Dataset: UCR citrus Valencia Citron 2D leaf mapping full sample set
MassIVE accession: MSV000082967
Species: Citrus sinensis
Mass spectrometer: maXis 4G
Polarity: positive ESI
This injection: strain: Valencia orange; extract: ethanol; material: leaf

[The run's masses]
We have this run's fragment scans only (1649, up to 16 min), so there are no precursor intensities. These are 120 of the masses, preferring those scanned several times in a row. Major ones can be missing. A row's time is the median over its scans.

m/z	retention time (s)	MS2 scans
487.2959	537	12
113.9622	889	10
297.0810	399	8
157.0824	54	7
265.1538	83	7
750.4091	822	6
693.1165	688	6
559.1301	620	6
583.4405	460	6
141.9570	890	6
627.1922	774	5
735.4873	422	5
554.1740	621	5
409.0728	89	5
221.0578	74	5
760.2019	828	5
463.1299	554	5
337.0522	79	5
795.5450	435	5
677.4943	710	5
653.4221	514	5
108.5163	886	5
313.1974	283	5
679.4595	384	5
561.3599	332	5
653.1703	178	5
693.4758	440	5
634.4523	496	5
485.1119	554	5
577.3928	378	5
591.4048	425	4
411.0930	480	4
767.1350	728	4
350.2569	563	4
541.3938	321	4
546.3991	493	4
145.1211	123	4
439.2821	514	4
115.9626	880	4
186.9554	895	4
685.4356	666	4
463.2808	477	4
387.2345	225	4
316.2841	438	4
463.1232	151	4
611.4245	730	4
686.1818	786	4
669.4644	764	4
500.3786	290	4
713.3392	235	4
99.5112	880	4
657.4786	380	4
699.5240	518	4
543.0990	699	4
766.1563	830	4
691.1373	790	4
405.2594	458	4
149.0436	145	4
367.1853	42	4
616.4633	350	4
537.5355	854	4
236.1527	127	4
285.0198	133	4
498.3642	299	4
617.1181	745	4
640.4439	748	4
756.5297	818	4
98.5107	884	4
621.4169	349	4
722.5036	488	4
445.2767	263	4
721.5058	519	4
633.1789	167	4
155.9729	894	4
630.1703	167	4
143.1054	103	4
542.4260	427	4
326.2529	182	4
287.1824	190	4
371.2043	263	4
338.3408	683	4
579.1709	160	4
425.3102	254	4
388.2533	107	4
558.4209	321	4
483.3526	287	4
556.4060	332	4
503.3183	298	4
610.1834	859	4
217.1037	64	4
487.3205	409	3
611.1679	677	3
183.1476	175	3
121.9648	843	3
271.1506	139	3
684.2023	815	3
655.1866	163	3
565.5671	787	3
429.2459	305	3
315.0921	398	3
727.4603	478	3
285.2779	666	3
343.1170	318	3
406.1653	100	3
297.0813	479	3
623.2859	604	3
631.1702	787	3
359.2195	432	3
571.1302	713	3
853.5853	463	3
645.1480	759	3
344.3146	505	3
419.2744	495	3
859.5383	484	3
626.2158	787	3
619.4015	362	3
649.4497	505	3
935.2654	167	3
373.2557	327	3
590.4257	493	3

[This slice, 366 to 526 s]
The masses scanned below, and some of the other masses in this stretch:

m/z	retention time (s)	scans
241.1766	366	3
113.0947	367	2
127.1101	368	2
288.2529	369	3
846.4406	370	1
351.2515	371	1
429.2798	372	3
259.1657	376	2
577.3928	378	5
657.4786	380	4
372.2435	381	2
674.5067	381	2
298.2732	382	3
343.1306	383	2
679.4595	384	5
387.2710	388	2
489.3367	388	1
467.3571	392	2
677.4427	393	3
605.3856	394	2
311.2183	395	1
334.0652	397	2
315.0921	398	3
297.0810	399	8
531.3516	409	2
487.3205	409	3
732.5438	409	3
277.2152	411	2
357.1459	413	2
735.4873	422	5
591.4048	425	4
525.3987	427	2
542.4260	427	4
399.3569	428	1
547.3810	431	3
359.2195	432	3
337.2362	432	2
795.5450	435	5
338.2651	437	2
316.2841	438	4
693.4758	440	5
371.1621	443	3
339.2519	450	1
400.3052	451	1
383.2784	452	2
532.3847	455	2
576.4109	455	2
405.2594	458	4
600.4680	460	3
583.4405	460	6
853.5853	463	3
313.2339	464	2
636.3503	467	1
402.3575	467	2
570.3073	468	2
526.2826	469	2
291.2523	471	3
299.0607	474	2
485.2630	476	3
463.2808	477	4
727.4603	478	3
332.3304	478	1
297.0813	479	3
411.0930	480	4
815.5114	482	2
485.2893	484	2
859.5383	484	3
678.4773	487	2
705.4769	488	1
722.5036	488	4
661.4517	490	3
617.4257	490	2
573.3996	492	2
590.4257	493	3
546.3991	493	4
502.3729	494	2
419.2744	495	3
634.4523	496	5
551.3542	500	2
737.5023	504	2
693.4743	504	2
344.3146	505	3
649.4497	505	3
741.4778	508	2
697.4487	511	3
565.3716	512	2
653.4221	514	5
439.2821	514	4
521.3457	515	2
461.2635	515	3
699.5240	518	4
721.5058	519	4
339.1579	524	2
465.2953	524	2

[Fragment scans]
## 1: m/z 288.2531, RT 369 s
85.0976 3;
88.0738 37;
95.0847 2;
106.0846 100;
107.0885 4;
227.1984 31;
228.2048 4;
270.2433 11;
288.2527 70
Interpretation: [M+H]+ of C16H33NO3: Lauryl diethanolamide, CCCCCCCCCCCC(=O)N(CCO)CCO, or an isomer much like it. (p = 0.98).
Candidates for C16H33NO3 [M+H]+, with the chance of each:
  0.16 Lauryl diethanolamide, CCCCCCCCCCCC(=O)N(CCO)CCO
  0.84 something else
Peaks:
  m/z 288.2527 precursor
  m/z 270.2433 C16H32NO2+ (H2O lost)
  m/z 227.1984 C14H27O2+ (C2H7NO lost)
  m/z 106.0846 C4H12NO2+

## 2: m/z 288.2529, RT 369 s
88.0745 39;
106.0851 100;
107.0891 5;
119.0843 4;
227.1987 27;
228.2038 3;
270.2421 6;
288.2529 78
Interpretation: [M+H]+ of C16H33NO3: Lauryl diethanolamide, CCCCCCCCCCCC(=O)N(CCO)CCO, or an isomer much like it. (p = 0.98).
Candidates for C16H33NO3 [M+H]+, with the chance of each:
  0.16 Lauryl diethanolamide, CCCCCCCCCCCC(=O)N(CCO)CCO
  0.84 something else
Peaks:
  m/z 288.2529 precursor
  m/z 270.2421 C16H32NO2+ (H2O lost)
  m/z 227.1987 C14H27O2+ (C2H7NO lost)
  m/z 119.0843 C9H11+
  m/z 106.0851 C4H12NO2+
  m/z 88.0745 C4H10NO+

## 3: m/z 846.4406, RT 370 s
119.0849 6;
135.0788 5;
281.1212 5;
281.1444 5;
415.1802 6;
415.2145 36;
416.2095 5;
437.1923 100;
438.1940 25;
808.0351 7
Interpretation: Likely Dimethyldibenzylidene sorbitol, Cc1ccc(C2OC3COC(c4ccc(C)c(C)c4)OC3C(C(O)CO)O2)cc1C or a close isomer (C24H30O6, [2M+NH4]+). Another ion of the same compound would help confirm this. (p = 0.71).
Peaks:
  m/z 416.2095 C16H34NO11+
  m/z 415.2145 C17H35O11+
  m/z 415.1802 C16H31O12+
  m/z 281.1212 C11H21O8+
  m/z 135.0788 C9H11O+
  m/z 119.0849 C9H11+

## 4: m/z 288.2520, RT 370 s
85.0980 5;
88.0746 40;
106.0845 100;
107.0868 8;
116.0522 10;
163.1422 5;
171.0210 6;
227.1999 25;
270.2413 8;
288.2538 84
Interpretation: The ion is C16H34NO3+. This scan alone may not settle the call.

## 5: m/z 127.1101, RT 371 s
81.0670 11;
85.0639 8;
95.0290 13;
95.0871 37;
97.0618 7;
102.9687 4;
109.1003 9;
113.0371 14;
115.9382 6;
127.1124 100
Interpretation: Precursor loses H2O to 109.1003, C3H6 to 85.0639, C2H6O to 81.0670. No formula scored well. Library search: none.

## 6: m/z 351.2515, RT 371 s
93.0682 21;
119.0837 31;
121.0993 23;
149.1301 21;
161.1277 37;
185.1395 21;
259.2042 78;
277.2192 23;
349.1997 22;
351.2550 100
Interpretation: Tentative composition C21H35O4+. Some main peaks are unassigned, so the spectrum may be mixed.

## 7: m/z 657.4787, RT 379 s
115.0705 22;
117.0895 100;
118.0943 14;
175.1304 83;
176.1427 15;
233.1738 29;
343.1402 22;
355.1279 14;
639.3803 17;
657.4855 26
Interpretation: [M+H]+ of C33H68O12, probably PPG (11), CC(O)COC(C)COC(C)COC(C)COC(C)COC(C)COC(C)COC(C)COC(C)COC(C)COC(C)CO.

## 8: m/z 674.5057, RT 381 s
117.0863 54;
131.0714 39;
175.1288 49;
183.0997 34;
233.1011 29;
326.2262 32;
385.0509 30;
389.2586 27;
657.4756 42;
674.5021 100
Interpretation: Appears at about the same time as scan 7, and together they fit one molecule, C33H68O12, as [M+H]+ there and [M+NH4]+ here. The ion is then C33H72NO12+.

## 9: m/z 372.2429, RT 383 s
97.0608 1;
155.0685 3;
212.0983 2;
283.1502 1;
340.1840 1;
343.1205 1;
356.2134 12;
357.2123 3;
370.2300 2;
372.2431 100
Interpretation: The ion is C25H30N3+.

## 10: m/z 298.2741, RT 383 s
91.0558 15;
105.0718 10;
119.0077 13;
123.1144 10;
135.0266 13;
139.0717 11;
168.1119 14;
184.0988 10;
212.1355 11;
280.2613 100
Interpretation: The ion is C18H36NO2+. (p = 0.97).
Peaks:
  m/z 280.2613 C18H34NO+ (H2O lost)

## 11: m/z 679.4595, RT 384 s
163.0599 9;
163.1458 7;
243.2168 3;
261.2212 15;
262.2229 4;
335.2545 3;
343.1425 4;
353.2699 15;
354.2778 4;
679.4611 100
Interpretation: Elutes with scan 7, and the two masses fit one molecule, C33H68O12, as [M+H]+ there and [M+Na]+ here. [M+Na]+ of C33H68O12, probably PPG (11), CC(O)COC(C)COC(C)COC(C)COC(C)COC(C)COC(C)COC(C)COC(C)COC(C)COC(C)CO. Another ion of the same compound would help confirm this. (p = 0.72).
Peaks:
  m/z 679.4611 precursor
  m/z 353.2699 C21H37O4+
  m/z 261.2212 C18H29O+
  m/z 163.0599 C6H11O5+

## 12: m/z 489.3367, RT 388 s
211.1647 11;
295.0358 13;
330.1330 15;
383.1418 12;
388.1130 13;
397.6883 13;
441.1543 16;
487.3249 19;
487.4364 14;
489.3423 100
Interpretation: Tentative composition C24H50NaO8+. Another ion of the same compound would help confirm this.

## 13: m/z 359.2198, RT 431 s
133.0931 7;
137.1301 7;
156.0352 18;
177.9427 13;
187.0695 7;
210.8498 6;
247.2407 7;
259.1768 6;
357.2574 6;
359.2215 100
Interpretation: Tentative composition C20H32NaO4+. This scan alone may not settle the call.

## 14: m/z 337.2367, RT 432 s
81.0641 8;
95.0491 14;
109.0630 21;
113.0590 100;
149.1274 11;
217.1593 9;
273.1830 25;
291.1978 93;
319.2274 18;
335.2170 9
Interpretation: C20H33O4+; most likely C20H32O4 as [M+H]+. No structure assigned. (p = 0.73).
Peaks:
  m/z 319.2274 C20H31O3+ (H2O lost)
  m/z 273.1830 C18H25O2+
  m/z 217.1593 C15H21O+
  m/z 113.0590 C6H9O2+
  m/z 95.0491 C6H7O+

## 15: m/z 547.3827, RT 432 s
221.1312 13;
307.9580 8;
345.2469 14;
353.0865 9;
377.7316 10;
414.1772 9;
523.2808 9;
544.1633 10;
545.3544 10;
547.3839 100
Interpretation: Tentative composition C27H56NaO9+. Another ion of the same compound would help confirm this.

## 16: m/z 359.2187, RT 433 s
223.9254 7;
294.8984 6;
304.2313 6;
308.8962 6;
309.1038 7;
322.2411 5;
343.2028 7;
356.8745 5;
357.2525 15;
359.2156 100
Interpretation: Elutes with scan 14, and together they fit one molecule, C20H32O4, as [M+H]+ there and [M+Na]+ here. So this ion is probably C20H32NaO4+.

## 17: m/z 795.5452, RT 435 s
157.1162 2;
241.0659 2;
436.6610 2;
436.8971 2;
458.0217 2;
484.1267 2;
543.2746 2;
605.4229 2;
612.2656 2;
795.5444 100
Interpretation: Tentative composition C39H80NaO14+. Another ion of the same compound would help confirm this.

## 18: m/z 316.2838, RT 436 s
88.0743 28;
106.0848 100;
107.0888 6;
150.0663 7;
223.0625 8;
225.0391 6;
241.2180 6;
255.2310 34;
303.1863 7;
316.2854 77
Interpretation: Likely N,N-bis(2-hydroxyethyl)tetradecanamide, CCCCCCCCCCCCCC(=O)N(CCO)CCO or a close isomer (C18H37NO3, [M+H]+). (p = 0.71).
Peaks:
  m/z 316.2854 precursor
  m/z 255.2310 C16H31O2+ (C2H7NO lost)
  m/z 106.0848 C4H12NO2+
  m/z 88.0743 C4H10NO+

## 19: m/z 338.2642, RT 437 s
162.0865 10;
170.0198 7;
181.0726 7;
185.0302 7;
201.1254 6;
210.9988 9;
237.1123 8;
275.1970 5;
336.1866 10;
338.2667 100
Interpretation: Appears at about the same time as scan 18, and together they fit one molecule, C18H37NO3, as [M+H]+ there and [M+Na]+ here. That would make the ion C18H37NNaO3+.

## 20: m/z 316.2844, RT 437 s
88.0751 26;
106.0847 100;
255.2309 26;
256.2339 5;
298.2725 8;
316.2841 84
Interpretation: Likely N,N-bis(2-hydroxyethyl)tetradecanamide, CCCCCCCCCCCCCC(=O)N(CCO)CCO or a close isomer (C18H37NO3, [M+H]+). (p = 0.72).
Peaks:
  m/z 316.2841 precursor
  m/z 298.2725 C18H36NO2+ (H2O lost)
  m/z 255.2309 C16H31O2+ (C2H7NO lost)
  m/z 106.0847 C4H12NO2+
  m/z 88.0751 C4H10NO+

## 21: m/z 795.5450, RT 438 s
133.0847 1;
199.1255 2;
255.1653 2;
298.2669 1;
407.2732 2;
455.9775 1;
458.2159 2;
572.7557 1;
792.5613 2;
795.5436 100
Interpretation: Tentative composition C39H80NaO14+. Another ion of the same compound would help confirm this.

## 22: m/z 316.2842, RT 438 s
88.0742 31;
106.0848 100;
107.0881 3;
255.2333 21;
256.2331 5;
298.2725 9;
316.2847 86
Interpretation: Likely N,N-bis(2-hydroxyethyl)tetradecanamide, CCCCCCCCCCCCCC(=O)N(CCO)CCO or a close isomer (C18H37NO3, [M+H]+). (p = 0.72).
Peaks:
  m/z 316.2847 precursor
  m/z 298.2725 C18H36NO2+ (H2O lost)
  m/z 255.2333 C16H31O2+ (C2H7NO lost)
  m/z 106.0848 C4H12NO2+
  m/z 88.0742 C4H10NO+

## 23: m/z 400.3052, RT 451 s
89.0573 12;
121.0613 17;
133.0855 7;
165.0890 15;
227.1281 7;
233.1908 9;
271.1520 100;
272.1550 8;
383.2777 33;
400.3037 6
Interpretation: Tentatively Triton X-45(n=4), CC(C)(C)CC(C)(C)c1ccc(OCCOCCOCCOCCO)cc1 (C22H38O5, [M+NH4]+). This scan alone may not settle the call. (p = 0.52).
Candidates for C22H38O5 [M+NH4]+, with the chance of each:
  0.52 Triton X-45(n=4), CC(C)(C)CC(C)(C)c1ccc(OCCOCCOCCOCCO)cc1
  0.48 something else
Peaks:
  m/z 400.3037 precursor
  m/z 383.2777 C22H39O5+ (NH3 lost)
  m/z 271.1520 C14H23O5+
  m/z 227.1281 C12H19O4+

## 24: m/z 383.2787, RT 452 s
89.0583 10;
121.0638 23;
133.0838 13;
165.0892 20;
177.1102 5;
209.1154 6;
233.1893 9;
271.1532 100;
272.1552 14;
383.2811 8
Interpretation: Elutes with scan 23, and the two masses fit one molecule, C22H38O5, as [M+NH4]+ there and [M+H]+ here. Tentatively Triton X-45(n=4), CC(C)(C)CC(C)(C)c1ccc(OCCOCCOCCOCCO)cc1 (C22H38O5, [M+H]+). (p = 0.70).
Candidates for C22H38O5 [M+H]+, with the chance of each:
  0.70 Triton X-45(n=4), CC(C)(C)CC(C)(C)c1ccc(OCCOCCOCCOCCO)cc1
  0.04 CCCCCC(C)(C)c1ccc(OCCOCCOCCOCCO)cc1
  0.26 something else
Peaks:
  m/z 383.2811 precursor
  m/z 271.1532 C14H23O5+
  m/z 233.1893 C16H25O+
  m/z 209.1154 C12H17O3+
  m/z 165.0892 C10H13O2+
  m/z 121.0638 C8H9O+

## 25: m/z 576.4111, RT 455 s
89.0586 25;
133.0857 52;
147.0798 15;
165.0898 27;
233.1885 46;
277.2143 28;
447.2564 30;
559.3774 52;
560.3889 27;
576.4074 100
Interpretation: The ion is C30H58NO9+. (p = 0.99).
Peaks:
  m/z 576.4074 precursor
  m/z 447.2564 C22H39O9+
  m/z 277.2143 C18H29O2+
  m/z 233.1885 C16H25O+
  m/z 165.0898 C10H13O2+
  m/z 147.0798 C10H11O+
  m/z 133.0857 C6H13O3+
  m/z 89.0586 C4H9O2+

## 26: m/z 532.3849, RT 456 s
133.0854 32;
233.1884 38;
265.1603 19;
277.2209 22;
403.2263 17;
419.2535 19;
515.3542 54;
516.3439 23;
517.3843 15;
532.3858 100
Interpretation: Tentative composition C28H54NO8+.

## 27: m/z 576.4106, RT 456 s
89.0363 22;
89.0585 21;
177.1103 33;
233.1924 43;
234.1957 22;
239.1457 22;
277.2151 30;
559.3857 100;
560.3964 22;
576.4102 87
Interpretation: Tentative composition C30H58NO9+.

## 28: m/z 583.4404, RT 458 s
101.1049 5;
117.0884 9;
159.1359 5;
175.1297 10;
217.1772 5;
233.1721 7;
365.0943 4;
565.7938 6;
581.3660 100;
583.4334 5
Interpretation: Tentative composition C30H63O10+. This scan alone may not settle the call. Some main peaks are unassigned, so the spectrum may be mixed.

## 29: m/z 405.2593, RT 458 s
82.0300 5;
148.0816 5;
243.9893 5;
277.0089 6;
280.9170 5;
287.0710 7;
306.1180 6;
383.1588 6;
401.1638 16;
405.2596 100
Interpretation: Tentative composition C22H38NaO5+. Another ion of the same compound would help confirm this.

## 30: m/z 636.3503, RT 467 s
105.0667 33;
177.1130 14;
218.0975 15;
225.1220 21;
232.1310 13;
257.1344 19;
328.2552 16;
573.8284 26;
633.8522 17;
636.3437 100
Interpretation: No formula scored well. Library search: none.

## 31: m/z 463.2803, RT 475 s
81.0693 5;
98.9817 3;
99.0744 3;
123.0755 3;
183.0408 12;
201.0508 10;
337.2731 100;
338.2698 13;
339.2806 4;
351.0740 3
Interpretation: C23H44O7P+; most likely C23H43O7P as [M+H]+. No structure assigned. (p = 0.94).
Candidates for C23H43O7P [M+H]+, with the chance of each:
  0.50 CCCCCC=CCC=CCCCCCCCC(=O)OCC(O)COP(=O)(O)OCC
  0.04 CCCCCC=CCC=CCCCCCCCC(=O)OCC(O)COP(=O)(OC)OC (in silico)
  0.03 CCCCCC=CCC=CCCCCCCCC(=O)OC(CO)COP(=O)(O)OCC (in silico)
  0.43 something else
Peaks:
  m/z 337.2731 C21H37O3+
  m/z 201.0508 C5H14O6P+
  m/z 183.0408 C5H12O5P+
  m/z 81.0693 C6H9+

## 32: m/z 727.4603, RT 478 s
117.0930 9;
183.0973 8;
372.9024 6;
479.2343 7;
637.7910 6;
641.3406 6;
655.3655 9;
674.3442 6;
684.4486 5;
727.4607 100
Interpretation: Tentative composition C39H67O12+. This scan alone may not settle the call.

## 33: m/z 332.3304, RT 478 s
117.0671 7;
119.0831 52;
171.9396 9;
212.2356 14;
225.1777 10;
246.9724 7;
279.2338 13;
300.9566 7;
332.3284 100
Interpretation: Tentative composition C23H42N+.

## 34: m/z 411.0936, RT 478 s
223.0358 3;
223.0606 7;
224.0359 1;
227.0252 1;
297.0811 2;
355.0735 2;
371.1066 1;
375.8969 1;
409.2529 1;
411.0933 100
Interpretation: Tentative composition C22H16N2NaO5+. This scan alone may not settle the call.

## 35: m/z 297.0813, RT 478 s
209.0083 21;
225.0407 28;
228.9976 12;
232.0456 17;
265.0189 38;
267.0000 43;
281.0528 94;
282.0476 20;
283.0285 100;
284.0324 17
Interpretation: Likely siloxane background ion. (p = 0.95)

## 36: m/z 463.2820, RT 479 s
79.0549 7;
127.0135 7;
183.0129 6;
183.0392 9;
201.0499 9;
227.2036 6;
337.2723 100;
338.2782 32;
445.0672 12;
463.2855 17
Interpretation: Tentatively CCCCCC=CCC=CCCCCCCCC(=O)OCC(O)COP(=O)(O)OCC or a related isomer (C23H43O7P, [M+H]+). (p = 0.69).
Peaks:
  m/z 463.2855 precursor
  m/z 337.2723 C21H37O3+
  m/z 201.0499 C5H14O6P+
  m/z 79.0549 C6H7+

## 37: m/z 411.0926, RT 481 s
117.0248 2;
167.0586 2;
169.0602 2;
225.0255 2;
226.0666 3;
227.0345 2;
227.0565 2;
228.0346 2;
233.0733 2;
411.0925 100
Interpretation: Tentative composition C22H16N2NaO5+. This scan alone may not settle the call.

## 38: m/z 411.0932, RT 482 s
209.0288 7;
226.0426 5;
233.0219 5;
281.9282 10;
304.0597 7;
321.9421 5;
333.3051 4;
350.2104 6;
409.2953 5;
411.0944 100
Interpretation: Tentative composition C22H16N2NaO5+. This scan alone may not settle the call.

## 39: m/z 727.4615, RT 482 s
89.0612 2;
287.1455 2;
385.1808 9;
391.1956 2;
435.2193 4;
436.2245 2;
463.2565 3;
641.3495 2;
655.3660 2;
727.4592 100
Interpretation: Tentative composition C39H67O12+. This scan alone may not settle the call.

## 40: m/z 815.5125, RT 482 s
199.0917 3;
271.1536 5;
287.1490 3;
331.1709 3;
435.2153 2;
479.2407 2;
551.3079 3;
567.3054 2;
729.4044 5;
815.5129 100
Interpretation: Tentative composition C41H76NaO14+. (p = 0.55).
Peaks:
  m/z 815.5129 precursor
  m/z 729.4044 C35H62NaO14+ (C6H14 lost)
  m/z 551.3079 C26H47O12+
  m/z 287.1490 C14H23O6+
  m/z 271.1536 C14H23O5+

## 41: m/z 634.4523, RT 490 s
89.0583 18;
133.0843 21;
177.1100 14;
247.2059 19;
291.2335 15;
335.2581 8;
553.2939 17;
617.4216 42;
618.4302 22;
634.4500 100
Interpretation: [M+NH4]+ of C33H60O10: Nonoxynol-9, CCCCCCCCCc1ccc(OCCOCCOCCOCCOCCOCCOCCOCCOCCO)cc1, or an isomer much like it. (p = 0.91).
Candidates for C33H60O10 [M+NH4]+, with the chance of each:
  0.42 Nonoxynol-9, CCCCCCCCCc1ccc(OCCOCCOCCOCCOCCOCCOCCOCCOCCO)cc1
  0.08 CCCCCCC(C)(C)c1ccc(OCCOCCOCCOCCOCCOCCOCCOCCOCCO)cc1
  0.04 CCC(C)CC(C)(CC)c1ccc(OCCOCCOCCOCCOCCOCCOCCOCCOCCO)cc1
  0.46 something else
Peaks:
  m/z 634.4500 precursor
  m/z 617.4216 C33H61O10+ (NH3 lost)
  m/z 335.2581 C21H35O3+
  m/z 291.2335 C19H31O2+
  m/z 247.2059 C17H27O+
  m/z 133.0843 C6H13O3+
  m/z 89.0583 C4H9O2+

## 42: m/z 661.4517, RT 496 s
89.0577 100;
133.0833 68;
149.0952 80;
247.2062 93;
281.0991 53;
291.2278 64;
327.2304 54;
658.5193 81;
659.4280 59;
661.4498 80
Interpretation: Tentative composition C35H65O11+. Some main peaks are unassigned, so the spectrum may be mixed.

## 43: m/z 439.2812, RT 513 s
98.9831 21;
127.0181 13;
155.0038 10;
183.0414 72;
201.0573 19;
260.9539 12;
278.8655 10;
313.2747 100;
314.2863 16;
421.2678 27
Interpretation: C21H44O7P+; most likely C21H43O7P as [M+H]+. No structure assigned. (p = 0.91).
Candidates for C21H43O7P [M+H]+, with the chance of each:
  0.43 CCCCCCCCCCCCCCCC(=O)OCC(O)COP(=O)(OC)OC
  0.22 CCCCCCCCCCCCCCCC(=O)OCC(O)COP(=O)(O)OCC
  0.35 something else
Peaks:
  m/z 421.2678 C21H42O6P+ (H2O lost)
  m/z 313.2747 C19H37O3+
  m/z 183.0414 C5H12O5P+
  m/z 98.9831 H4O4P+

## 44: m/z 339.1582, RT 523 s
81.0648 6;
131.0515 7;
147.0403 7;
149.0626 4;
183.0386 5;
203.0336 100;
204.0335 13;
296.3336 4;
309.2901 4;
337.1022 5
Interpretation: C21H23O4+; most likely C21H22O4 as [M+H]+. No structure assigned. (p = 0.91). Likely class: Coumarins and derivatives.
Candidates for C21H22O4 [M+H]+, with the chance of each:
  0.15 C=CC(C)(CCC=C(C)C)Oc1c2ccoc2cc2oc(=O)ccc12
  0.09 Bergamottin, CC(C)=CCCC(C)=CCOc1c2ccoc2cc2oc(=O)ccc12
  0.05 CC(C)=CCCC(C)=CCOc1cc(=O)oc2cc3occc3cc12
  0.04 Archangelin, CC1=C(COc2c3ccoc3cc3oc(=O)ccc23)CCC(C)(C)C1
  0.03 8-geranyloxypsoralen, CC(C)=CCCC(C)=CCOc1c2occc2cc2ccc(=O)oc12
  0.64 something else
Peaks:
  m/z 203.0336 C11H7O4+

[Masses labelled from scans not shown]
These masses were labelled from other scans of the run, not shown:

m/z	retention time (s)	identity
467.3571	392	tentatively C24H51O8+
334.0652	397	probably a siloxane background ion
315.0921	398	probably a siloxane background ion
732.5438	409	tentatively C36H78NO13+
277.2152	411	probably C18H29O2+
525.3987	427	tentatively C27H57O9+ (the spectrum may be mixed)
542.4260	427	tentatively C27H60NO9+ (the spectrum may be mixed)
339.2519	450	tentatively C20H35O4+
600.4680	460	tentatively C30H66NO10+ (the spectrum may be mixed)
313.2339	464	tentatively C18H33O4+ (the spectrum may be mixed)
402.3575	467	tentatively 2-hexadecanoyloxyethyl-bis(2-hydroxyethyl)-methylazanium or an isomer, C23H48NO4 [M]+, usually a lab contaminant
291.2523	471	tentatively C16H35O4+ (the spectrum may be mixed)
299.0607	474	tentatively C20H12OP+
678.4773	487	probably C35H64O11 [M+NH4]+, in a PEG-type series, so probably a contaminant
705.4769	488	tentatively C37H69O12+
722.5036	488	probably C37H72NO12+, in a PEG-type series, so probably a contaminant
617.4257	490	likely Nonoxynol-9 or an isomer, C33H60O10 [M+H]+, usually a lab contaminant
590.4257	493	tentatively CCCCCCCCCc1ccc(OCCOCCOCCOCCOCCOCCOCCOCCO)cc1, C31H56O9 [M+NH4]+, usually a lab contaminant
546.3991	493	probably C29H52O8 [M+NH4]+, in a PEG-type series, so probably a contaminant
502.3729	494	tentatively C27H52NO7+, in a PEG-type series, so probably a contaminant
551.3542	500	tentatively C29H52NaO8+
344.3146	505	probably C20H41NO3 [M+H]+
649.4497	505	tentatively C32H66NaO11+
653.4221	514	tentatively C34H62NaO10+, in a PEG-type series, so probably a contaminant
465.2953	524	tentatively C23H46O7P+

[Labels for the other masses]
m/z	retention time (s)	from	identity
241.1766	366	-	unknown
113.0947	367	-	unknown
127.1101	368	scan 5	unknown
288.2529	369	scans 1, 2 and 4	Lauryl diethanolamide or an isomer, C16H33NO3 [M+H]+, usually a lab contaminant
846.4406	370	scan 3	likely Dimethyldibenzylidene sorbitol or an isomer, C24H30O6 [2M+NH4]+
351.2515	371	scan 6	tentatively C21H35O4+ (the spectrum may be mixed)
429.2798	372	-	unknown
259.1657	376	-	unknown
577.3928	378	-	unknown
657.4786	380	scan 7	likely PPG (11), C33H68O12 [M+H]+, usually a lab contaminant
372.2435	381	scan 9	probably C25H30N3+
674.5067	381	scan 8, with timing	probably [M+NH4]+ of the molecule that gives 657.4786 (likely PPG (11)), usually a lab contaminant
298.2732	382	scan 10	C18H36NO2+
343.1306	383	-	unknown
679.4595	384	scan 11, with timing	probably [M+Na]+ of the molecule that gives 657.4786 (likely PPG (11)), usually a lab contaminant
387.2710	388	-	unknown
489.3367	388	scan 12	tentatively C24H50NaO8+
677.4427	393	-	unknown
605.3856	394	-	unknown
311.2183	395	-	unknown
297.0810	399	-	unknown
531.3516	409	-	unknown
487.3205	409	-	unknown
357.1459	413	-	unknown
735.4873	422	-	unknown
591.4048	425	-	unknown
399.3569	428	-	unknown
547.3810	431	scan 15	tentatively C27H56NaO9+
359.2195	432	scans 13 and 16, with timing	probably [M+Na]+ of the molecule that gives 337.2362 (C20H32O4)
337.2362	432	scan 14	probably C20H32O4 [M+H]+
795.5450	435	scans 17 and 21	tentatively C39H80NaO14+
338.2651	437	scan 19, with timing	probably [M+Na]+ of the molecule that gives 316.2841 (likely N,N-bis(2-hydroxyethyl)tetradecanamide or an isomer), usually a lab contaminant
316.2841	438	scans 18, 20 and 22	likely N,N-bis(2-hydroxyethyl)tetradecanamide or an isomer, C18H37NO3 [M+H]+, usually a lab contaminant
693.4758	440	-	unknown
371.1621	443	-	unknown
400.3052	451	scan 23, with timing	probably [M+NH4]+ of the molecule that gives 383.2784 (tentatively Triton X-45(n=4)), usually a lab contaminant
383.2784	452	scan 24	tentatively Triton X-45(n=4), C22H38O5 [M+H]+, usually a lab contaminant
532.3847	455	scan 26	tentatively C28H54NO8+
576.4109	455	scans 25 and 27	C30H58NO9+
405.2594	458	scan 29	tentatively C22H38NaO5+
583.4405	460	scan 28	tentatively C30H63O10+ (the spectrum may be mixed)
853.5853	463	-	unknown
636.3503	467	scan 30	unknown
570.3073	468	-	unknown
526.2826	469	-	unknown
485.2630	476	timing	probably [M+Na]+ of the molecule that gives 463.2808 (tentatively CCCCCC=CCC=CCCCCCCCC(=O)OCC(O)COP(=O)(O)OCC or an isomer)
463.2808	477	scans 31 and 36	tentatively CCCCCC=CCC=CCCCCCCCC(=O)OCC(O)COP(=O)(O)OCC or an isomer, C23H43O7P [M+H]+
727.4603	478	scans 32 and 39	tentatively C39H67O12+, in a PEG-type series, so probably a contaminant
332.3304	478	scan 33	tentatively C23H42N+
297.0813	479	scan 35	probably a siloxane background ion
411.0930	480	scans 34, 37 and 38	tentatively C22H16N2NaO5+
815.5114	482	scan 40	tentatively C41H76NaO14+, in a PEG-type series, so probably a contaminant
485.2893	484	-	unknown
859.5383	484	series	likely a PEG-type polymer or detergent, in a series with steps of C2H4O
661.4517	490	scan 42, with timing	probably [M+H]+ of the molecule that gives 678.4773 (C35H64O11), in a PEG-type series, so probably a contaminant
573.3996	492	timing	probably [M+H]+ of the molecule that gives 590.4257 (tentatively CCCCCCCCCc1ccc(OCCOCCOCCOCCOCCOCCOCCOCCO)cc1), usually a lab contaminant
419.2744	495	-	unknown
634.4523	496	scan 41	Nonoxynol-9 or an isomer, C33H60O10 [M+NH4]+, usually a lab contaminant
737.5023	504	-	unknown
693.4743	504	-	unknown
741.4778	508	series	likely a PEG-type polymer or detergent, in a series with steps of C2H4O
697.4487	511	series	likely a PEG-type polymer or detergent, in a series with steps of C2H4O
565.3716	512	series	likely a PEG-type polymer or detergent, in a series with steps of C2H4O
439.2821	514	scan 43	probably C21H43O7P [M+H]+
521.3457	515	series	likely a PEG-type polymer or detergent, in a series with steps of C2H4O
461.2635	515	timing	probably [M+Na]+ of the molecule that gives 439.2821 (C21H43O7P)
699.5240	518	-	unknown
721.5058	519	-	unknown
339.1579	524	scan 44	probably C21H22O4 [M+H]+

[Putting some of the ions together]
- At 380 s, 3 masses probably come from one molecule, likely PPG (11) (C33H68O12), usually a lab contaminant: 657.4786 [M+H]+, 679.4595 [M+Na]+ and 674.5067 [M+NH4]+.
- At 432 s, 2 masses probably come from one molecule, C20H32O4: 337.2362 [M+H]+ and 359.2195 [M+Na]+.
- At 438 s, 2 masses probably come from one molecule, likely N,N-bis(2-hydroxyethyl)tetradecanamide or an isomer (C18H37NO3), usually a lab contaminant: 316.2841 [M+H]+ and 338.2651 [M+Na]+.
- At 452 s, 2 masses probably come from one molecule, tentatively Triton X-45(n=4) (C22H38O5), usually a lab contaminant: 383.2784 [M+H]+ and 400.3052 [M+NH4]+.
- At 477 s, 2 masses probably come from one molecule, tentatively CCCCCC=CCC=CCCCCCCCC(=O)OCC(O)COP(=O)(O)OCC or an isomer (C23H43O7P): 463.2808 [M+H]+ and 485.2630 [M+Na]+.
- At 487 s, 2 masses probably come from one molecule, C35H64O11, in a PEG-type series, so probably a contaminant: 678.4773 [M+NH4]+ and 661.4517 [M+H]+.
- At 493 s, 2 masses probably come from one molecule, tentatively CCCCCCCCCc1ccc(OCCOCCOCCOCCOCCOCCOCCOCCO)cc1 (C31H56O9), usually a lab contaminant: 590.4257 [M+NH4]+ and 573.3996 [M+H]+.
- At 514 s, 2 masses probably come from one molecule, C21H43O7P: 439.2821 [M+H]+ and 461.2635 [M+Na]+.